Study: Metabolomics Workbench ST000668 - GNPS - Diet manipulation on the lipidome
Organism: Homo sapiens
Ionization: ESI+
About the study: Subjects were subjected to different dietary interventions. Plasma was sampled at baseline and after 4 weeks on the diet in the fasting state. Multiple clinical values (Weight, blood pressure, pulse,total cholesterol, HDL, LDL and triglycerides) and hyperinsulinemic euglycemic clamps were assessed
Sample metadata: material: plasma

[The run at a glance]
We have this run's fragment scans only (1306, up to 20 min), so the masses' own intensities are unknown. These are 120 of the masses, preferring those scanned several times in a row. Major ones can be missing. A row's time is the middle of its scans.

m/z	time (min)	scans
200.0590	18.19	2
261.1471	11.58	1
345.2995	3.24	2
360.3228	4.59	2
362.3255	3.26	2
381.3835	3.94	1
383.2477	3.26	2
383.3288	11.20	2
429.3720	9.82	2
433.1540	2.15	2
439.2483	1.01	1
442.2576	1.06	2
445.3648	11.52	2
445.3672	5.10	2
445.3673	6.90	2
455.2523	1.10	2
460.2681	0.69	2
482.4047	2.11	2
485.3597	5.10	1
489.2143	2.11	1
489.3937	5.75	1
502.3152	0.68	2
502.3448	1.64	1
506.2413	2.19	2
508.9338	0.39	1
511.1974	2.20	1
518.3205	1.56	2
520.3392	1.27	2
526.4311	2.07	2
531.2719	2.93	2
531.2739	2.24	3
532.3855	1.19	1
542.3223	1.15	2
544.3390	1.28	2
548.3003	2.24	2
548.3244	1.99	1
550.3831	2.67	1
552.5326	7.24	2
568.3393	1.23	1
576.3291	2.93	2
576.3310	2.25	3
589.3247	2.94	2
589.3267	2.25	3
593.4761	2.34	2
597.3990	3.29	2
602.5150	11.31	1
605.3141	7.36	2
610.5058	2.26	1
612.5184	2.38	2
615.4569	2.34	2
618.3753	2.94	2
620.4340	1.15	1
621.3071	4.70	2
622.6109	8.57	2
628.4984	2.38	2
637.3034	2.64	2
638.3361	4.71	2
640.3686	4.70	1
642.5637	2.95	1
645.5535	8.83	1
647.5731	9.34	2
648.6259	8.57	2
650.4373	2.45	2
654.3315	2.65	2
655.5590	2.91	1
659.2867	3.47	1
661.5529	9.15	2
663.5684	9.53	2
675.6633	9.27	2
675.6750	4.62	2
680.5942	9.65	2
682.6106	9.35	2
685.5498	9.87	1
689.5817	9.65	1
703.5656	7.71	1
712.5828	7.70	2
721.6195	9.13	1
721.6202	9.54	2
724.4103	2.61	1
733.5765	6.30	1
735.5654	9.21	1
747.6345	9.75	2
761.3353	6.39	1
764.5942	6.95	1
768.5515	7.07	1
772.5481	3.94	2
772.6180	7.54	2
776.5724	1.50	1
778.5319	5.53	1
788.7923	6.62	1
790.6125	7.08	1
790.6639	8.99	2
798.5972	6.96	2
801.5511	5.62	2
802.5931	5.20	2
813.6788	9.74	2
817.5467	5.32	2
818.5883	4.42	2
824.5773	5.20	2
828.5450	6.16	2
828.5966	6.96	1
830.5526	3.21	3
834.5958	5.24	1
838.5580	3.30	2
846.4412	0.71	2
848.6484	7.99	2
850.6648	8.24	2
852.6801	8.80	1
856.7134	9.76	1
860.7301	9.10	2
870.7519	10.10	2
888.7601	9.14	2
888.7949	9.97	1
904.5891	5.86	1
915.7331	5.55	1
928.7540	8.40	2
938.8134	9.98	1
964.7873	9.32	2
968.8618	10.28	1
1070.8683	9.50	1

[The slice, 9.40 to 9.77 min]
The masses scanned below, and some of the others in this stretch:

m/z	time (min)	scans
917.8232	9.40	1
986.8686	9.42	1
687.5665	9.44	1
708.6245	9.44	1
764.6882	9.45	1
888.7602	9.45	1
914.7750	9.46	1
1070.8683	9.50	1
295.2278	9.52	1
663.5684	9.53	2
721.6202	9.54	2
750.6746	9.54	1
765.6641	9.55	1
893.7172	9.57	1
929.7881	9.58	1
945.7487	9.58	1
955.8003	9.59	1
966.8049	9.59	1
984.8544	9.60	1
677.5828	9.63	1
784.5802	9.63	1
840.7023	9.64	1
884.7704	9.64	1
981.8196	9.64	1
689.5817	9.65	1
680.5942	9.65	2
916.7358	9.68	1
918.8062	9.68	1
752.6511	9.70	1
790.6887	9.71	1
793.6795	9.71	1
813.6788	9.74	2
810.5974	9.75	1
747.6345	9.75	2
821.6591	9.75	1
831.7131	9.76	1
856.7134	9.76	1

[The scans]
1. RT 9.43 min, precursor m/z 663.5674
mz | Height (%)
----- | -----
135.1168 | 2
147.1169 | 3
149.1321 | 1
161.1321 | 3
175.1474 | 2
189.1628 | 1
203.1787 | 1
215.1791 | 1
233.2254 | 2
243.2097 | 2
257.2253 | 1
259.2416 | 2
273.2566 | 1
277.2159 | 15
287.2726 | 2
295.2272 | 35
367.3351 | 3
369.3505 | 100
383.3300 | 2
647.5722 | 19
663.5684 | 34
Likely formula C45H74O3 ([M+H]+, ion C45H75O3+). (p = 0.99). Class: Steroids and steroid derivatives.
Possible structures for C45H74O3 [M+H]+ (probability): CCCCCc1oc(CCCCCCC(=O)OC2CCC3(C)C(=CCC4C3CCC3(C)C(C(C)CCCC(C)C)CCC43)C2)c(C)c1C (0.14); not listed (0.86)
Peak formulas, by exact mass: 277.2159 C18H29O2+; 295.2272 C18H31O3+; 369.3505 C27H45+; 663.5684 C45H75O3+ (precursor)

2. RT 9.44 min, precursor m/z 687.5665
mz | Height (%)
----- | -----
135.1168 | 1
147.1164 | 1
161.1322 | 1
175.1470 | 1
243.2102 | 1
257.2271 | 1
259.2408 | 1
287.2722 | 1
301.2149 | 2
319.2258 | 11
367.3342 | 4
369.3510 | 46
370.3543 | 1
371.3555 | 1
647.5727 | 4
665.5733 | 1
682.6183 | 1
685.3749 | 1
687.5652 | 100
Candidate ion formulas, none certain: C47H75O3+, score 0.16. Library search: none.

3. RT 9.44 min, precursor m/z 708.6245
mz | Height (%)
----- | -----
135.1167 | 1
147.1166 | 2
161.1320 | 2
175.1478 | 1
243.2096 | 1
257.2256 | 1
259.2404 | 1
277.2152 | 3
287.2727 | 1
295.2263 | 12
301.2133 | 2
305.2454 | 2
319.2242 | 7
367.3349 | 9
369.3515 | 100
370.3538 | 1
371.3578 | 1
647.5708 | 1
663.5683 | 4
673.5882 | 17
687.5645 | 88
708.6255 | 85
Tentatively CCCc1oc(CCCCCCCCCCC(=O)OC2CCC3(C)C(=CCC4C3CCC3(C)C(C(C)CCCC(C)C)CCC43)C2)c(C)c1C or a related isomer (C47H78O3, [M+NH4]+). (p = 0.52). Class: Steroids and steroid derivatives.
Peak formulas, by exact mass: 295.2263 C18H31O3+; 319.2242 C20H31O3+; 367.3349 C27H43+; 369.3515 C27H45+; 663.5683 C45H75O3+ (C2H7N lost); 673.5882 C47H77O2+ (H2O + NH3 lost); 708.6255 C47H82NO3+ (precursor)

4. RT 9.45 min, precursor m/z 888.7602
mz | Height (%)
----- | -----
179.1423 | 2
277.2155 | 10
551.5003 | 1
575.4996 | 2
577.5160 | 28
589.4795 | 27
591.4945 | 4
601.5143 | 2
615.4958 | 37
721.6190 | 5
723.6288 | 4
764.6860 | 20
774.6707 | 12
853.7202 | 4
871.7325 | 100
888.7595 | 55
Likely formula C55H98O7 ([M+NH4]+, ion C55H102NO7+). (p = 0.98). Class: Glycerolipids.
Peak formulas, by exact mass: 277.2155 C18H29O2+; 577.5160 C37H69O4+; 589.4795 C37H65O5+; 615.4958 C39H67O5+; 871.7325 C55H99O7+ (NH3 lost); 888.7595 C55H102NO7+ (precursor)

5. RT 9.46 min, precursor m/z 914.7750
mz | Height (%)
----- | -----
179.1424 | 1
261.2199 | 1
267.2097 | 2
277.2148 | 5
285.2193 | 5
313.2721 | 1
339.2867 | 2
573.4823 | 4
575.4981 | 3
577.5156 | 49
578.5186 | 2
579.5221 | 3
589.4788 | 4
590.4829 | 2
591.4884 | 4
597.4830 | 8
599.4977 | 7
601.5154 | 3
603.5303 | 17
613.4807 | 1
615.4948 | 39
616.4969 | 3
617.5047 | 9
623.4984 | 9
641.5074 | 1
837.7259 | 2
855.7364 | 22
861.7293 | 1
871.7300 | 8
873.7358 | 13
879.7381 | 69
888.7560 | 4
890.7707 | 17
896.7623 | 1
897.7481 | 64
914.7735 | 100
Ion formula probably C57H104NO7+.
Peak formulas, by exact mass: 277.2148 C18H29O2+; 285.2193 C20H29O+; 577.5156 C37H69O4+; 589.4788 C37H65O5+; 597.4830 C39H65O4+; 601.5154 C39H69O4+; 603.5303 C39H71O4+; 615.4948 C39H67O5+; 855.7364 C55H99O6+ (C2H5NO lost); 871.7300 C54H97NO7+•; 873.7358 C54H99NO7+•; 879.7381 C57H99O6+ (H2O + NH3 lost); 897.7481 C57H101O7+ (NH3 lost); 914.7735 C57H104NO7+ (precursor)

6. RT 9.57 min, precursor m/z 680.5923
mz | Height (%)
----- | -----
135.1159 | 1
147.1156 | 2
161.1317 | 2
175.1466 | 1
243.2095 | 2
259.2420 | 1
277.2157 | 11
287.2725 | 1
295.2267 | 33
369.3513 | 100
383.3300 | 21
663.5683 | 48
Likely formula C45H74O3 ([M+NH4]+, ion C45H78NO3+). (p = 0.99). Class: Steroids and steroid derivatives.
Possible structures for C45H74O3 [M+NH4]+ (probability): CCCCCc1oc(CCCCCCC(=O)OC2CCC3(C)C(=CCC4C3CCC3(C)C(C(C)CCCC(C)C)CCC43)C2)c(C)c1C (0.14); CCCc1oc(CCCCCCCCC(=O)OC2CCC3(C)C(=CCC4C3CCC3(C)C(C(C)CCCC(C)C)CCC43)C2)c(C)c1C (0.10); not listed (0.76)
Peak formulas, by exact mass: 277.2157 C18H29O2+; 295.2267 C18H31O3+; 369.3513 C27H45+; 383.3300 C27H43O+; 663.5683 C45H75O3+ (NH3 lost)

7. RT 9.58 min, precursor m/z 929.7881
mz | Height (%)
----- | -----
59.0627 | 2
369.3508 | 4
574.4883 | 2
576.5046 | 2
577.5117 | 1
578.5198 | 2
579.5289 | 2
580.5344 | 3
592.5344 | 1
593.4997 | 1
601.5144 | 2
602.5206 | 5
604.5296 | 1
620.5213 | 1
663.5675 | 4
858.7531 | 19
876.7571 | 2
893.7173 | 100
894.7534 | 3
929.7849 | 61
Ion formula probably C57H105N2O7+. This ion alone may not settle the call. Much of the strong signal is not assigned to this ion.

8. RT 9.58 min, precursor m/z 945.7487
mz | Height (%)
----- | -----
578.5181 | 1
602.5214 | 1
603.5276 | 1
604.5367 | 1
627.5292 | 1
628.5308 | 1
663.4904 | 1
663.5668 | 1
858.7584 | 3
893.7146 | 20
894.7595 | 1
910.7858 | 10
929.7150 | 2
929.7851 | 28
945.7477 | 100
Ion formula probably C59H102NaO7+. This ion alone may not settle the call.

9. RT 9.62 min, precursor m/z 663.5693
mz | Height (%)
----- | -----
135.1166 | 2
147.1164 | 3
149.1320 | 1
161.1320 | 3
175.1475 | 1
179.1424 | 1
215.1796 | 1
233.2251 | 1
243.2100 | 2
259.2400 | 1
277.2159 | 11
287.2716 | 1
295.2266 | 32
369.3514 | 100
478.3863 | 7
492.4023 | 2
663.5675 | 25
Likely formula C45H74O3 ([M+H]+, ion C45H75O3+). (p = 1.00). Class: Steroids and steroid derivatives.
Possible structures for C45H74O3 [M+H]+ (probability): CCCCCc1oc(CCCCCCC(=O)OC2CCC3(C)C(=CCC4C3CCC3(C)C(C(C)CCCC(C)C)CCC43)C2)c(C)c1C (0.14); not listed (0.86)
Peak formulas, by exact mass: 277.2159 C18H29O2+; 295.2266 C18H31O3+; 369.3514 C27H45+; 663.5675 C45H75O3+ (precursor)

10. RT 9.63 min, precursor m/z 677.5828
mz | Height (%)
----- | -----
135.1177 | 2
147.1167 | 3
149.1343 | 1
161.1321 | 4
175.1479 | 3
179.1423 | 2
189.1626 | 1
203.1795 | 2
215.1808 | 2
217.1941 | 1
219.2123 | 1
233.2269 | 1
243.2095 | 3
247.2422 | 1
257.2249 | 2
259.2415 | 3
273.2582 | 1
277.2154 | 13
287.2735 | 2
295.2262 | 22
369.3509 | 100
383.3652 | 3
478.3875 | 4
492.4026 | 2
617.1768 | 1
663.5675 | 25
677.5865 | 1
Likely formula C46H76O3 ([M+H]+, ion C46H77O3+). (p = 0.74). Class: Steroids and steroid derivatives.
Possible structures for C46H76O3 [M+H]+ (probability): CCCCCc1cc(C)c(CCCCCCCCC(=O)OC2CCC3(C)C(=CCC4C3CCC3(C)C(C(C)CCCC(C)C)CCC43)C2)o1 (0.05); CCCCCCc1oc(CCCCCCC(=O)OC2CCC3(C)C(=CCC4C3CCC3(C)C(C(C)CCCC(C)C)CCC43)C2)c(C)c1C (0.04); CCCc1cc(C)c(CCCCCCCCCCC(=O)OC2CCC3(C)C(=CCC4C3CCC3(C)C(C(C)CCCC(C)C)CCC43)C2)o1 (0.03); not listed (0.88)
Peak formulas, by exact mass: 161.1321 C12H17+; 277.2154 C18H29O2+; 295.2262 C18H31O3+; 369.3509 C27H45+; 663.5675 C45H75O3+ (CH2 lost); 677.5865 C46H77O3+ (precursor)

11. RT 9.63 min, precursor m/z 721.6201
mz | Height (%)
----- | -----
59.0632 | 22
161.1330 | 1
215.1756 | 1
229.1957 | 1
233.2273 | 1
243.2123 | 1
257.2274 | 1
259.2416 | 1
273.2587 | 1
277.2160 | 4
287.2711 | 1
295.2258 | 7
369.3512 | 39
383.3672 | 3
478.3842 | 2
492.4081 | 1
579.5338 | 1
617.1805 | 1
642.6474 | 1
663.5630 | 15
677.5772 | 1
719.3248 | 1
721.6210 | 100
Composition C47H81N2O3+; not identified further. This ion alone may not settle the call. (p = 0.92).
Peak formulas, by exact mass: 277.2160 C18H29O2+; 295.2258 C18H31O3+; 369.3512 C27H45+; 383.3672 C28H47+; 721.6210 C47H81N2O3+ (precursor)

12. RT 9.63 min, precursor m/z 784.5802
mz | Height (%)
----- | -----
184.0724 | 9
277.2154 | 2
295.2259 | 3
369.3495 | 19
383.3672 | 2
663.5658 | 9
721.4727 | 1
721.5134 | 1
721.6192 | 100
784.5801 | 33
Ion formula probably C44H83NO8P+.

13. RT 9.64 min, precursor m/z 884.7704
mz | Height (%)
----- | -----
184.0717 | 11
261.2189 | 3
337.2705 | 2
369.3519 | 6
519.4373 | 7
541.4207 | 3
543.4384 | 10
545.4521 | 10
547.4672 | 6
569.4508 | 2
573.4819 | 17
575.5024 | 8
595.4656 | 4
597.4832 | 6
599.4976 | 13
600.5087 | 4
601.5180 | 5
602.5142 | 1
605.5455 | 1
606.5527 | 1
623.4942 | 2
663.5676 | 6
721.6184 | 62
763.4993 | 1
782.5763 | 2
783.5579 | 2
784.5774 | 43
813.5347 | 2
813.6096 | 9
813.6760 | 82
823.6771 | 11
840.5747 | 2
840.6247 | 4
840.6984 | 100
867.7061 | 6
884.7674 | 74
Ion formula probably C56H102NO6+. A better scan would help confirm this.

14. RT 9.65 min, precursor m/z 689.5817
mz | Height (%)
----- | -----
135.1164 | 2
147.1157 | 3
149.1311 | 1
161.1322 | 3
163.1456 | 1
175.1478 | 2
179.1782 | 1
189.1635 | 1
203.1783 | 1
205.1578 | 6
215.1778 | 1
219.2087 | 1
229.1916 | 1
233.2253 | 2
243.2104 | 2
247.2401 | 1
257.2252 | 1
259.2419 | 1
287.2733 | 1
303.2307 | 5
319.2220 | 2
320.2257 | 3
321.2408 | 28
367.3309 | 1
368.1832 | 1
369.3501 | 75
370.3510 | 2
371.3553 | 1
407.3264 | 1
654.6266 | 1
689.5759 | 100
Candidate ion formulas, none certain: C42H77N2O5+, score 0.19. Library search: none.

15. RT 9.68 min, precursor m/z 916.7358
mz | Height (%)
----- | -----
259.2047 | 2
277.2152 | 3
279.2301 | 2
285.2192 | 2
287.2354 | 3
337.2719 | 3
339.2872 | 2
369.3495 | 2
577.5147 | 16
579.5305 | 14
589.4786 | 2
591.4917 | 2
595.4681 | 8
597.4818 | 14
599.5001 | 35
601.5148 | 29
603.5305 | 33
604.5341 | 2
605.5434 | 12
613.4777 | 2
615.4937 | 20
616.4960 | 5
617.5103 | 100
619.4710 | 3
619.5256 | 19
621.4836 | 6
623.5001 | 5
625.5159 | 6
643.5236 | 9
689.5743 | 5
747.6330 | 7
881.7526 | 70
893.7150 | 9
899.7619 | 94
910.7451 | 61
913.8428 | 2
Ion formula probably C59H98NO6+.
Peak formulas, by exact mass: 577.5147 C37H69O4+; 579.5305 C37H71O4+; 595.4681 C39H63O4+; 599.5001 C39H67O4+; 601.5148 C39H69O4+; 603.5305 C39H71O4+; 615.4937 C39H67O5+; 617.5103 C39H69O5+; 619.5256 C39H71O5+; 621.4836 C41H65O4+; 623.5001 C41H67O4+; 625.5159 C41H69O4+

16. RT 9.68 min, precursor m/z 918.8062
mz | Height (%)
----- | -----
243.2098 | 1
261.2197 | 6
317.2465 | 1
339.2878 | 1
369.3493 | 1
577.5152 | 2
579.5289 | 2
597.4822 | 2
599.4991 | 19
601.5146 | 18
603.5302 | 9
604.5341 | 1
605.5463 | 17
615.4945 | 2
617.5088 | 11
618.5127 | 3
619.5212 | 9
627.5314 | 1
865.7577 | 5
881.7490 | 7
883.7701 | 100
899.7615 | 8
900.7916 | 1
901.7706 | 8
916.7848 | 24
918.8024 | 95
Precursor loses H2O + NH3 to 883.7701. Formula: undetermined. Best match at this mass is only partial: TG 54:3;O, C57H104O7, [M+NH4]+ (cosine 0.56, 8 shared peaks).

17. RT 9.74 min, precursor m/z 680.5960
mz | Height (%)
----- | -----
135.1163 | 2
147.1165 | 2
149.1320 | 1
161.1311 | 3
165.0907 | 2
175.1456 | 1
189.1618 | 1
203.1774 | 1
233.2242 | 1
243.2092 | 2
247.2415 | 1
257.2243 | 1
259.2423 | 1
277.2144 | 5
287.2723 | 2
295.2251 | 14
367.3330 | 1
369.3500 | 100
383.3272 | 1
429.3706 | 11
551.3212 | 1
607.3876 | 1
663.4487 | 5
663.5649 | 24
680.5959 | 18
Likely formula C45H74O3 ([M+NH4]+, ion C45H78NO3+). (p = 0.99). Class: Steroids and steroid derivatives.
Possible structures for C45H74O3 [M+NH4]+ (probability): CCCCCc1oc(CCCCCCC(=O)OC2CCC3(C)C(=CCC4C3CCC3(C)C(C(C)CCCC(C)C)CCC43)C2)c(C)c1C (0.14); CCCc1oc(CCCCCCCCC(=O)OC2CCC3(C)C(=CCC4C3CCC3(C)C(C(C)CCCC(C)C)CCC43)C2)c(C)c1C (0.10); not listed (0.76)
Peak formulas, by exact mass: 277.2144 C18H29O2+; 295.2251 C18H31O3+; 369.3500 C27H45+; 429.3706 C29H49O2+; 680.5959 C45H78NO3+ (precursor)

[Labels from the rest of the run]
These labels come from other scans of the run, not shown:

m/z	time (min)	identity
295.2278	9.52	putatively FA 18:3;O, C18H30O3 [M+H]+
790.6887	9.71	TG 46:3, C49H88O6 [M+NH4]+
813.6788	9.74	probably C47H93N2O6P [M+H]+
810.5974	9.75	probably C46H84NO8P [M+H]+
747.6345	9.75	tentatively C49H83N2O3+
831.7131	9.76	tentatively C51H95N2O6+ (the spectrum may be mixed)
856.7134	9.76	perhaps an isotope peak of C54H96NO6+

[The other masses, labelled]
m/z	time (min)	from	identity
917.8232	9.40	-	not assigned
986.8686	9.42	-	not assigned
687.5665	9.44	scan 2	not assigned
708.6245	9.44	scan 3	tentatively CCCc1oc(CCCCCCCCCCC(=O)OC2CCC3(C)C(=CCC4C3CCC3(C)C(C(C)CCCC(C)C)CCC43)C2)c(C)c1C or an isomer, C47H78O3 [M+NH4]+
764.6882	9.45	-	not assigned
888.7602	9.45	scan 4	probably C55H98O7 [M+NH4]+
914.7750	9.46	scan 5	tentatively C57H104NO7+
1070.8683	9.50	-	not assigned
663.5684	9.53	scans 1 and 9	probably C45H74O3 [M+H]+
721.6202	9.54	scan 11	probably C47H81N2O3+
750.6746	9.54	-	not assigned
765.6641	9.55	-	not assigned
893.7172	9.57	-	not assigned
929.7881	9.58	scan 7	tentatively C57H105N2O7+ (the spectrum may be mixed)
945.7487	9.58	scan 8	tentatively C59H102NaO7+
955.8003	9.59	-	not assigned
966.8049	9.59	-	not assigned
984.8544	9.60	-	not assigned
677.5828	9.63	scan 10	probably C46H76O3 [M+H]+
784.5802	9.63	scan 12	tentatively C44H83NO8P+
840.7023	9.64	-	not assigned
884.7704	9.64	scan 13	tentatively C56H102NO6+
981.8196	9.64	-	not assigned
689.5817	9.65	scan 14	not assigned
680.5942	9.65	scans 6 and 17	probably C45H74O3 [M+NH4]+
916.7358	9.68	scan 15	tentatively C59H98NO6+
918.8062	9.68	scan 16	not assigned
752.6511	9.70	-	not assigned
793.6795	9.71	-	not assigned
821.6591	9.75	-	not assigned